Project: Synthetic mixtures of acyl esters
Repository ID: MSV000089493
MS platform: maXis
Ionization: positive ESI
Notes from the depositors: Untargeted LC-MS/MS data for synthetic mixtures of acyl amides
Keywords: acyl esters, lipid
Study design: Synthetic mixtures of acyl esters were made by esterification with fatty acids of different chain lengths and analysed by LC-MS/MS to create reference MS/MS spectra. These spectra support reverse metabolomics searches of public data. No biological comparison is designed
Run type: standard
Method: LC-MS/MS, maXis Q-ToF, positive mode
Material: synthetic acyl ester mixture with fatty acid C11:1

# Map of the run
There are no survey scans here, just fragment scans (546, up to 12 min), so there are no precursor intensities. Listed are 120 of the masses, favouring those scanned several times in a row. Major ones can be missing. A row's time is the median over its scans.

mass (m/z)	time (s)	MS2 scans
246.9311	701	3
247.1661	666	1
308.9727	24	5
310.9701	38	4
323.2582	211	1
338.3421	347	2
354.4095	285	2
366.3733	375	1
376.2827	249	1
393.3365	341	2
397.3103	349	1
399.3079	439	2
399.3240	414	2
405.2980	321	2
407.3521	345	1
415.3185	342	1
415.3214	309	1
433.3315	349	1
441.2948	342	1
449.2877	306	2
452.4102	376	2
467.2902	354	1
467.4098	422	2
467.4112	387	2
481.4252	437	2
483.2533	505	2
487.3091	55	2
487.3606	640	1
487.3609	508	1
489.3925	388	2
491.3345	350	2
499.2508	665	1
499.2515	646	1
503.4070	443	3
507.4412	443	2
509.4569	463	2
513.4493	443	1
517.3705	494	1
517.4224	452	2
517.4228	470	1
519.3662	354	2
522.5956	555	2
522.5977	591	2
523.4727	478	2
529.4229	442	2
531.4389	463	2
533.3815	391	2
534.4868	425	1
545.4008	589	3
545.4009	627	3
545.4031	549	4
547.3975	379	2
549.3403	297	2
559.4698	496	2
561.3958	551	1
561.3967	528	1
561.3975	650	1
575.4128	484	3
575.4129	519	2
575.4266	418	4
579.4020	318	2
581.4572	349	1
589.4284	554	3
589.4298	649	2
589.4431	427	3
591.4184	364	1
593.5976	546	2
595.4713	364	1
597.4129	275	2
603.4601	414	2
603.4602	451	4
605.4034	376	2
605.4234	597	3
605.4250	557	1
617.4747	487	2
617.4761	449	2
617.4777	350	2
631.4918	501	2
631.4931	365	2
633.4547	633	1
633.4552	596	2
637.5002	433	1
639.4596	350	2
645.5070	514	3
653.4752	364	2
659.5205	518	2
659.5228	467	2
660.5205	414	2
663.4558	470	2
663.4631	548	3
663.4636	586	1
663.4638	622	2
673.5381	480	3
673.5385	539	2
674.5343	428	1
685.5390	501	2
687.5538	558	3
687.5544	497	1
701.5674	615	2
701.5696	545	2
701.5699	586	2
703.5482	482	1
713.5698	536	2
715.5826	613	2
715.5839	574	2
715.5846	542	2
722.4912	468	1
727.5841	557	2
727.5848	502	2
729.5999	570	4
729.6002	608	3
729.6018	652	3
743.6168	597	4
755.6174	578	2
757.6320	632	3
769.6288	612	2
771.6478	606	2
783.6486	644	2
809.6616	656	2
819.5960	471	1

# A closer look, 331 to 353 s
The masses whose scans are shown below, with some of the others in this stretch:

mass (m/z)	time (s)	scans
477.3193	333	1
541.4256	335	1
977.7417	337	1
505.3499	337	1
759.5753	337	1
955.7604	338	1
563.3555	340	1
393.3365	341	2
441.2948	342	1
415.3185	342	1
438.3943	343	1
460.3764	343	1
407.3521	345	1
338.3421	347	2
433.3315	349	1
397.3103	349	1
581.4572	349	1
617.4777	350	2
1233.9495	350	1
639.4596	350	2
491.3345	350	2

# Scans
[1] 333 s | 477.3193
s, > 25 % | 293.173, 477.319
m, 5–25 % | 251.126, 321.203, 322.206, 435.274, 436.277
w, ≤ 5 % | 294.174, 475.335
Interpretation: Tentative composition C26H46NaO6+. A better scan would help confirm this.

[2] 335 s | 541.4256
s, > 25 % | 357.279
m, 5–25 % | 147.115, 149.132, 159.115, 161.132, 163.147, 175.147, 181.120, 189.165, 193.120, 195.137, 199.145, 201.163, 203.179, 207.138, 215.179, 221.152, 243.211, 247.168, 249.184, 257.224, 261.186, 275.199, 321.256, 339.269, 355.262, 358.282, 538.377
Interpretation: Tentative composition C35H57O4+. Estimated probability 0.79.
Fragment ions:
149.132: C11H17+
161.132: C12H17+
175.147: C13H19+
195.137: C12H19O2+
201.163: C15H21+
203.179: C15H23+
207.138: C13H19O2+
215.179: C16H23+
221.152: C14H21O2+
243.211: C18H27+
247.168: C16H23O2+
249.184: C16H25O2+
275.199: C18H27O2+
355.262: C24H35O2+
357.279: C24H37O2+

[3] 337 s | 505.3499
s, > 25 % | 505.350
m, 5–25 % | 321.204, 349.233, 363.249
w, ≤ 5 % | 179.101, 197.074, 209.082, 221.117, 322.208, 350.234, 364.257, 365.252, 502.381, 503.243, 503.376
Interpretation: Tentative composition C28H50NaO6+. Another ion of the same compound would help confirm this.

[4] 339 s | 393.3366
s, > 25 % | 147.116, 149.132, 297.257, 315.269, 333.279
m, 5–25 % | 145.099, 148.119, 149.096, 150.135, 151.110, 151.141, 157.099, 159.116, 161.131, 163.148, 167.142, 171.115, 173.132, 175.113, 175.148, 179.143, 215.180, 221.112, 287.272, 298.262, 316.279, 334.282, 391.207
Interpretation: Likely formula C25H44O3 ([M+H]+, ion C25H45O3+). Estimated probability 0.77.
Ranked candidates for C25H44O3 [M+H]+:
CCC1C(O)C2C3CCC(C(C)CCO)C3(C)CCC2C2(C)CCC(O)CC12 15%
CCCCCCCC(=O)CCC1CCCC1CC=CCCCC(=O)OC(C)C 6%
other 79%
Fragment ions:
147.116: C11H15+
149.096: C10H13O+
149.132: C11H17+
159.116: C12H15+
161.131: C12H17+
163.148: C12H19+
167.142: C11H19O+
173.132: C13H17+
175.148: C13H19+
179.143: C12H19O+
287.272: C21H35+
297.257: C22H33+

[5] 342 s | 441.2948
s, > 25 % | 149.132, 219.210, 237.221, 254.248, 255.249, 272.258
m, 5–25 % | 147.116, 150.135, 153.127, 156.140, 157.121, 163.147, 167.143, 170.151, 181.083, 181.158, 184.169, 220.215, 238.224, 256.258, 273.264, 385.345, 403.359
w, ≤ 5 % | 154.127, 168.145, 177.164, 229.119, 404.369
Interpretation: Low-mass fragments fit 167.143 C11H19O+, 163.147 C12H19+, 153.127 C10H17O+, 149.132 C11H17+, 147.116 C11H15+.

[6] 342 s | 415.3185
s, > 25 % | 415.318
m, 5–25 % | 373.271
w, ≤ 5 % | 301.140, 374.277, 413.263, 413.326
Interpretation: Elutes with scan 4, and the two masses fit one molecule, C25H44O3, as [M+H]+ there and [M+Na]+ here. That would make the ion C25H44NaO3+.
Fragment ions:
373.271: C22H38NaO3+ (loss of C3H6)
415.318: C25H44NaO3+ precursor

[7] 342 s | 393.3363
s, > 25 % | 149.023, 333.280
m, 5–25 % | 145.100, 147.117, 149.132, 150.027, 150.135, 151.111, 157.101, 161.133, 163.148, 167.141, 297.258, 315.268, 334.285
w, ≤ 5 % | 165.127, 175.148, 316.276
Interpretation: Likely formula C25H44O3 ([M+H]+, ion C25H45O3+).

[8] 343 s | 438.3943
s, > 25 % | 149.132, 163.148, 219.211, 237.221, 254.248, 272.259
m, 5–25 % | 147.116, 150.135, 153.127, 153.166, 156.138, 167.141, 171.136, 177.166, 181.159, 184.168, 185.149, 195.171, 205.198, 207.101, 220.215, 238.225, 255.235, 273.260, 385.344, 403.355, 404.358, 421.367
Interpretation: Tentative composition C27H52NO3+. Estimated probability 0.88.
Fragment ions:
147.116: C11H15+
149.132: C11H17+
153.127: C10H17O+
156.138: C9H18NO+
163.148: C12H19+
181.159: C12H21O+
184.168: C11H22NO+
219.211: C16H27+
237.221: C16H29O+
254.248: C16H32NO+
403.355: C27H47O2+ (loss of H2O + NH3)
421.367: C27H49O3+ (loss of NH3)

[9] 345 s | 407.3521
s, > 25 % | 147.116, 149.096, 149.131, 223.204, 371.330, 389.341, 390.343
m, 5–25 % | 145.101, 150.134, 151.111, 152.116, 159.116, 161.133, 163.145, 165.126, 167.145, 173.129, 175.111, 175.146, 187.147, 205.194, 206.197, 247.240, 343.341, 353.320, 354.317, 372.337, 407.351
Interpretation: The ion is C26H47O3+. Estimated probability 0.99.
Fragment ions:
145.101: C11H13+
147.116: C11H15+
149.096: C10H13O+
151.111: C10H15O+
159.116: C12H15+
161.133: C12H17+
165.126: C11H17O+
175.111: C12H15O+
187.147: C14H19+
205.194: C15H25+
223.204: C15H27O+
353.320: C26H41+ (loss of 3 H2O)
371.330: C26H43O+ (loss of 2 H2O)
372.337: C26H44O+•
389.341: C26H45O2+ (loss of H2O)
407.351: C26H47O3+ precursor

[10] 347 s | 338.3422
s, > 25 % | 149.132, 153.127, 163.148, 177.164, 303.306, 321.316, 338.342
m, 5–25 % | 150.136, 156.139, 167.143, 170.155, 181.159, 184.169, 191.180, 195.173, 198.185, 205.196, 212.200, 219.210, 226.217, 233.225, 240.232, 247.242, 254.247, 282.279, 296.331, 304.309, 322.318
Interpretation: Likely formula C22H43NO ([M+H]+, ion C22H44NO+). Estimated probability 1.00. Likely class: Fatty Acyls.
Fragment ions:
149.132: C11H17+
153.127: C10H17O+
156.139: C9H18NO+
163.148: C12H19+
167.143: C11H19O+
177.164: C13H21+
181.159: C12H21O+
184.169: C11H22NO+
198.185: C12H24NO+
212.200: C13H26NO+
226.217: C14H28NO+
240.232: C15H30NO+ (loss of C7H14)
254.247: C16H32NO+ (loss of C6H12)
282.279: C18H36NO+ (loss of C4H8)
296.331: C20H42N+ (loss of C2H2O)
338.342: C22H44NO+ precursor

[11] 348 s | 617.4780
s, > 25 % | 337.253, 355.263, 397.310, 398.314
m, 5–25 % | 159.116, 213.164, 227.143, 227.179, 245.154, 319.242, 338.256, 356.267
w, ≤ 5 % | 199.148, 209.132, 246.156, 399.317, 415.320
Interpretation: Likely formula C38H64O6 ([M+H]+, ion C38H65O6+). Estimated probability 0.76.
Ranked candidates for C38H64O6 [M+H]+:
C=CCCCCCCCCC(=O)OC1CCC2(C)C(C1)CC(O)C1C2CC(O)C2(C)C(C(C)CCC(=O)OC(C)C)CCC12 (in silico) 11%
CCCCCCCCC=CCCCC(=O)OC1CCC2(C)C(C1)CC(O)C1C2CC(O)C2(C)C(C(C)CCC(=O)O)CCC12 (in silico) 6%
other 83%
Fragment ions:
159.116: C12H15+
199.148: C15H19+
209.132: C16H17+
213.164: C16H21+
227.143: C16H19O+
227.179: C17H23+
245.154: C16H21O2+
319.242: C24H31+
337.253: C24H33O+
355.263: C24H35O2+
397.310: C27H41O2+
415.320: C27H43O3+

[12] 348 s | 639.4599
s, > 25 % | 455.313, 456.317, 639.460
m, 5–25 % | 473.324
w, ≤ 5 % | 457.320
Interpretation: Comes out with scan 11, and the two masses fit one molecule, C38H64O6, as [M+H]+ there and [M+Na]+ here. The ion is then C38H64NaO6+.
Fragment ions:
473.324: C27H46NaO5+
639.460: C38H64NaO6+ precursor

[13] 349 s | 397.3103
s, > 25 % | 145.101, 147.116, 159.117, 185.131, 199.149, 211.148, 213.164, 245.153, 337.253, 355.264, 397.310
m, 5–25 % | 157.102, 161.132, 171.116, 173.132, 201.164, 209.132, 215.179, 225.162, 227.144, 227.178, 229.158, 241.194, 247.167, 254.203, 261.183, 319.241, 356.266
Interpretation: Tentative composition C27H41O2+. Estimated probability 0.50.
Fragment ions:
145.101: C11H13+
147.116: C11H15+
157.102: C12H13+
159.117: C12H15+
161.132: C12H17+
171.116: C13H15+
173.132: C13H17+
201.164: C15H21+
209.132: C16H17+
211.148: C16H19+
213.164: C16H21+
215.179: C16H23+
227.178: C17H23+
229.158: C16H21O+
241.194: C18H25+
245.153: C16H21O2+
254.203: C19H26+•
261.183: C17H25O2+
319.241: C24H31+
337.253: C24H33O+ (loss of C3H8O)
397.310: C27H41O2+ precursor

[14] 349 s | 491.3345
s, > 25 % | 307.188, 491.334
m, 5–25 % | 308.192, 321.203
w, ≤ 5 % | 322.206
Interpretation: Likely formula C27H48O6 ([M+Na]+, ion C27H48NaO6+).

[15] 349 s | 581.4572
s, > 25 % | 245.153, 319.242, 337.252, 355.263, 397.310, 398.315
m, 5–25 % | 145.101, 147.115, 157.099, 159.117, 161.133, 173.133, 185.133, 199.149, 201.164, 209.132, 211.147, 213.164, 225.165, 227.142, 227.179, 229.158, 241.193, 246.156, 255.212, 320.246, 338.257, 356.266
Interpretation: Comes out with scan 11, and together they fit one molecule, C38H64O6, as [M+H]+ there and [M+H-2H2O]+ here. Likely CCCCC=CCCCCCCCC(=O)OC1CCC2(C)C(C1)CC(O)C1C2CC(O)C2(C)C(C(C)CCC(=O)O)CCC12 or a close isomer (C38H64O6, [M+H-2H2O]+). Estimated probability 0.75.
Ranked candidates for C38H64O6 [M+H-2H2O]+:
CCCCC=CCCCCCCCC(=O)OC1CCC2(C)C(C1)CC(O)C1C2CC(O)C2(C)C(C(C)CCC(=O)O)CCC12 33%
other 67%
Fragment ions:
145.101: C11H13+
159.117: C12H15+
161.133: C12H17+
173.133: C13H17+
185.133: C14H17+
201.164: C15H21+
209.132: C16H17+
211.147: C16H19+
213.164: C16H21+
227.142: C16H19O+
227.179: C17H23+
229.158: C16H21O+
245.153: C16H21O2+
319.242: C24H31+
337.252: C24H33O+
355.263: C24H35O2+
397.310: C27H41O2+

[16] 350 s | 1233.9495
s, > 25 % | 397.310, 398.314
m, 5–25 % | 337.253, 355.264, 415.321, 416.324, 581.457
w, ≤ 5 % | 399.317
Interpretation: Comes out with scan 15, and the two masses fit one molecule, C38H64O6, as [M+H-2H2O]+ there and [2M+H]+ here. So this ion is probably C76H129O12+.
Fragment ions:
337.253: C24H33O+
397.310: C27H41O2+

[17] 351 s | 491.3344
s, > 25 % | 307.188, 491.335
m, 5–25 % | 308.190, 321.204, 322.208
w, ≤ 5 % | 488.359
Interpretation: Likely formula C27H48O6 ([M+Na]+, ion C27H48NaO6+). Estimated probability 0.97.
Fragment ions:
307.188: C16H28NaO4+
321.204: C17H30NaO4+
491.335: C27H48NaO6+ precursor

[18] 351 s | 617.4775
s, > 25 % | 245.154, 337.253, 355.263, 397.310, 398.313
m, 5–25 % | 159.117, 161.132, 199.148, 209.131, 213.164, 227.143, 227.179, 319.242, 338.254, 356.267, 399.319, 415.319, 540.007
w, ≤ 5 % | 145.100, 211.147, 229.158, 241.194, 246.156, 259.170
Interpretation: Appears at about the same time as scan 15, and the two masses fit one molecule, C38H64O6, as [M+H-2H2O]+ there and [M+H]+ here. The ion is then C38H65O6+.

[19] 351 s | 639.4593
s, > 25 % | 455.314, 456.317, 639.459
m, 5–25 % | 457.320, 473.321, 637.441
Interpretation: Appears at about the same time as scan 11, and the two masses fit one molecule, C38H64O6, as [M+H]+ there and [M+Na]+ here. That would make the ion C38H64NaO6+.
Fragment ions:
455.314: C29H43O4+
639.459: C38H64NaO6+ precursor

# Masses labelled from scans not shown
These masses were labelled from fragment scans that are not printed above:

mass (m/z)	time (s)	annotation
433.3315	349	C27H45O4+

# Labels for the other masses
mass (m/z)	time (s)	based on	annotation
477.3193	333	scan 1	tentatively C26H46NaO6+
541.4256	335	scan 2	tentatively C35H57O4+
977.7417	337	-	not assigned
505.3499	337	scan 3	tentatively C28H50NaO6+
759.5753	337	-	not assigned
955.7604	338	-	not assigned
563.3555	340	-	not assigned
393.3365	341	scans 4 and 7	probably C25H44O3 [M+H]+
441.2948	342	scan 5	not assigned
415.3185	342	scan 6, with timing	probably [M+Na]+ of the molecule that gives 393.3365 (C25H44O3)
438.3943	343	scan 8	tentatively C27H52NO3+
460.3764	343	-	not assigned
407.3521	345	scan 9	C26H47O3+
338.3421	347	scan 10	probably C22H43NO [M+H]+
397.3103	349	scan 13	tentatively C27H41O2+
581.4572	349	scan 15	likely CCCCC=CCCCCCCCC(=O)OC1CCC2(C)C(C1)CC(O)C1C2CC(O)C2(C)C(C(C)CCC(=O)O)CCC12 or an isomer, C38H64O6 [M+H-2H2O]+
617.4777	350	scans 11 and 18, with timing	probably [M+H]+ of the molecule that gives 581.4572 (C38H64O6)
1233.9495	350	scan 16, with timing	probably [2M+H]+ of the molecule that gives 581.4572 (C38H64O6)
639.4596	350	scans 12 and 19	probably C38H64O6 [M+Na]+
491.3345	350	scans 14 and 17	probably C27H48O6 [M+Na]+

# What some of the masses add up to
- At 341 s, 2 masses probably come from one molecule, C25H44O3: 393.3365 [M+H]+ and 415.3185 [M+Na]+.
- At 349 s, 3 masses probably come from one molecule, likely CCCCC=CCCCCCCCC(=O)OC1CCC2(C)C(C1)CC(O)C1C2CC(O)C2(C)C(C(C)CCC(=O)O)CCC12 or an isomer (C38H64O6): 581.4572 [M+H-2H2O]+, 617.4777 [M+H]+ and 1233.9495 [2M+H]+.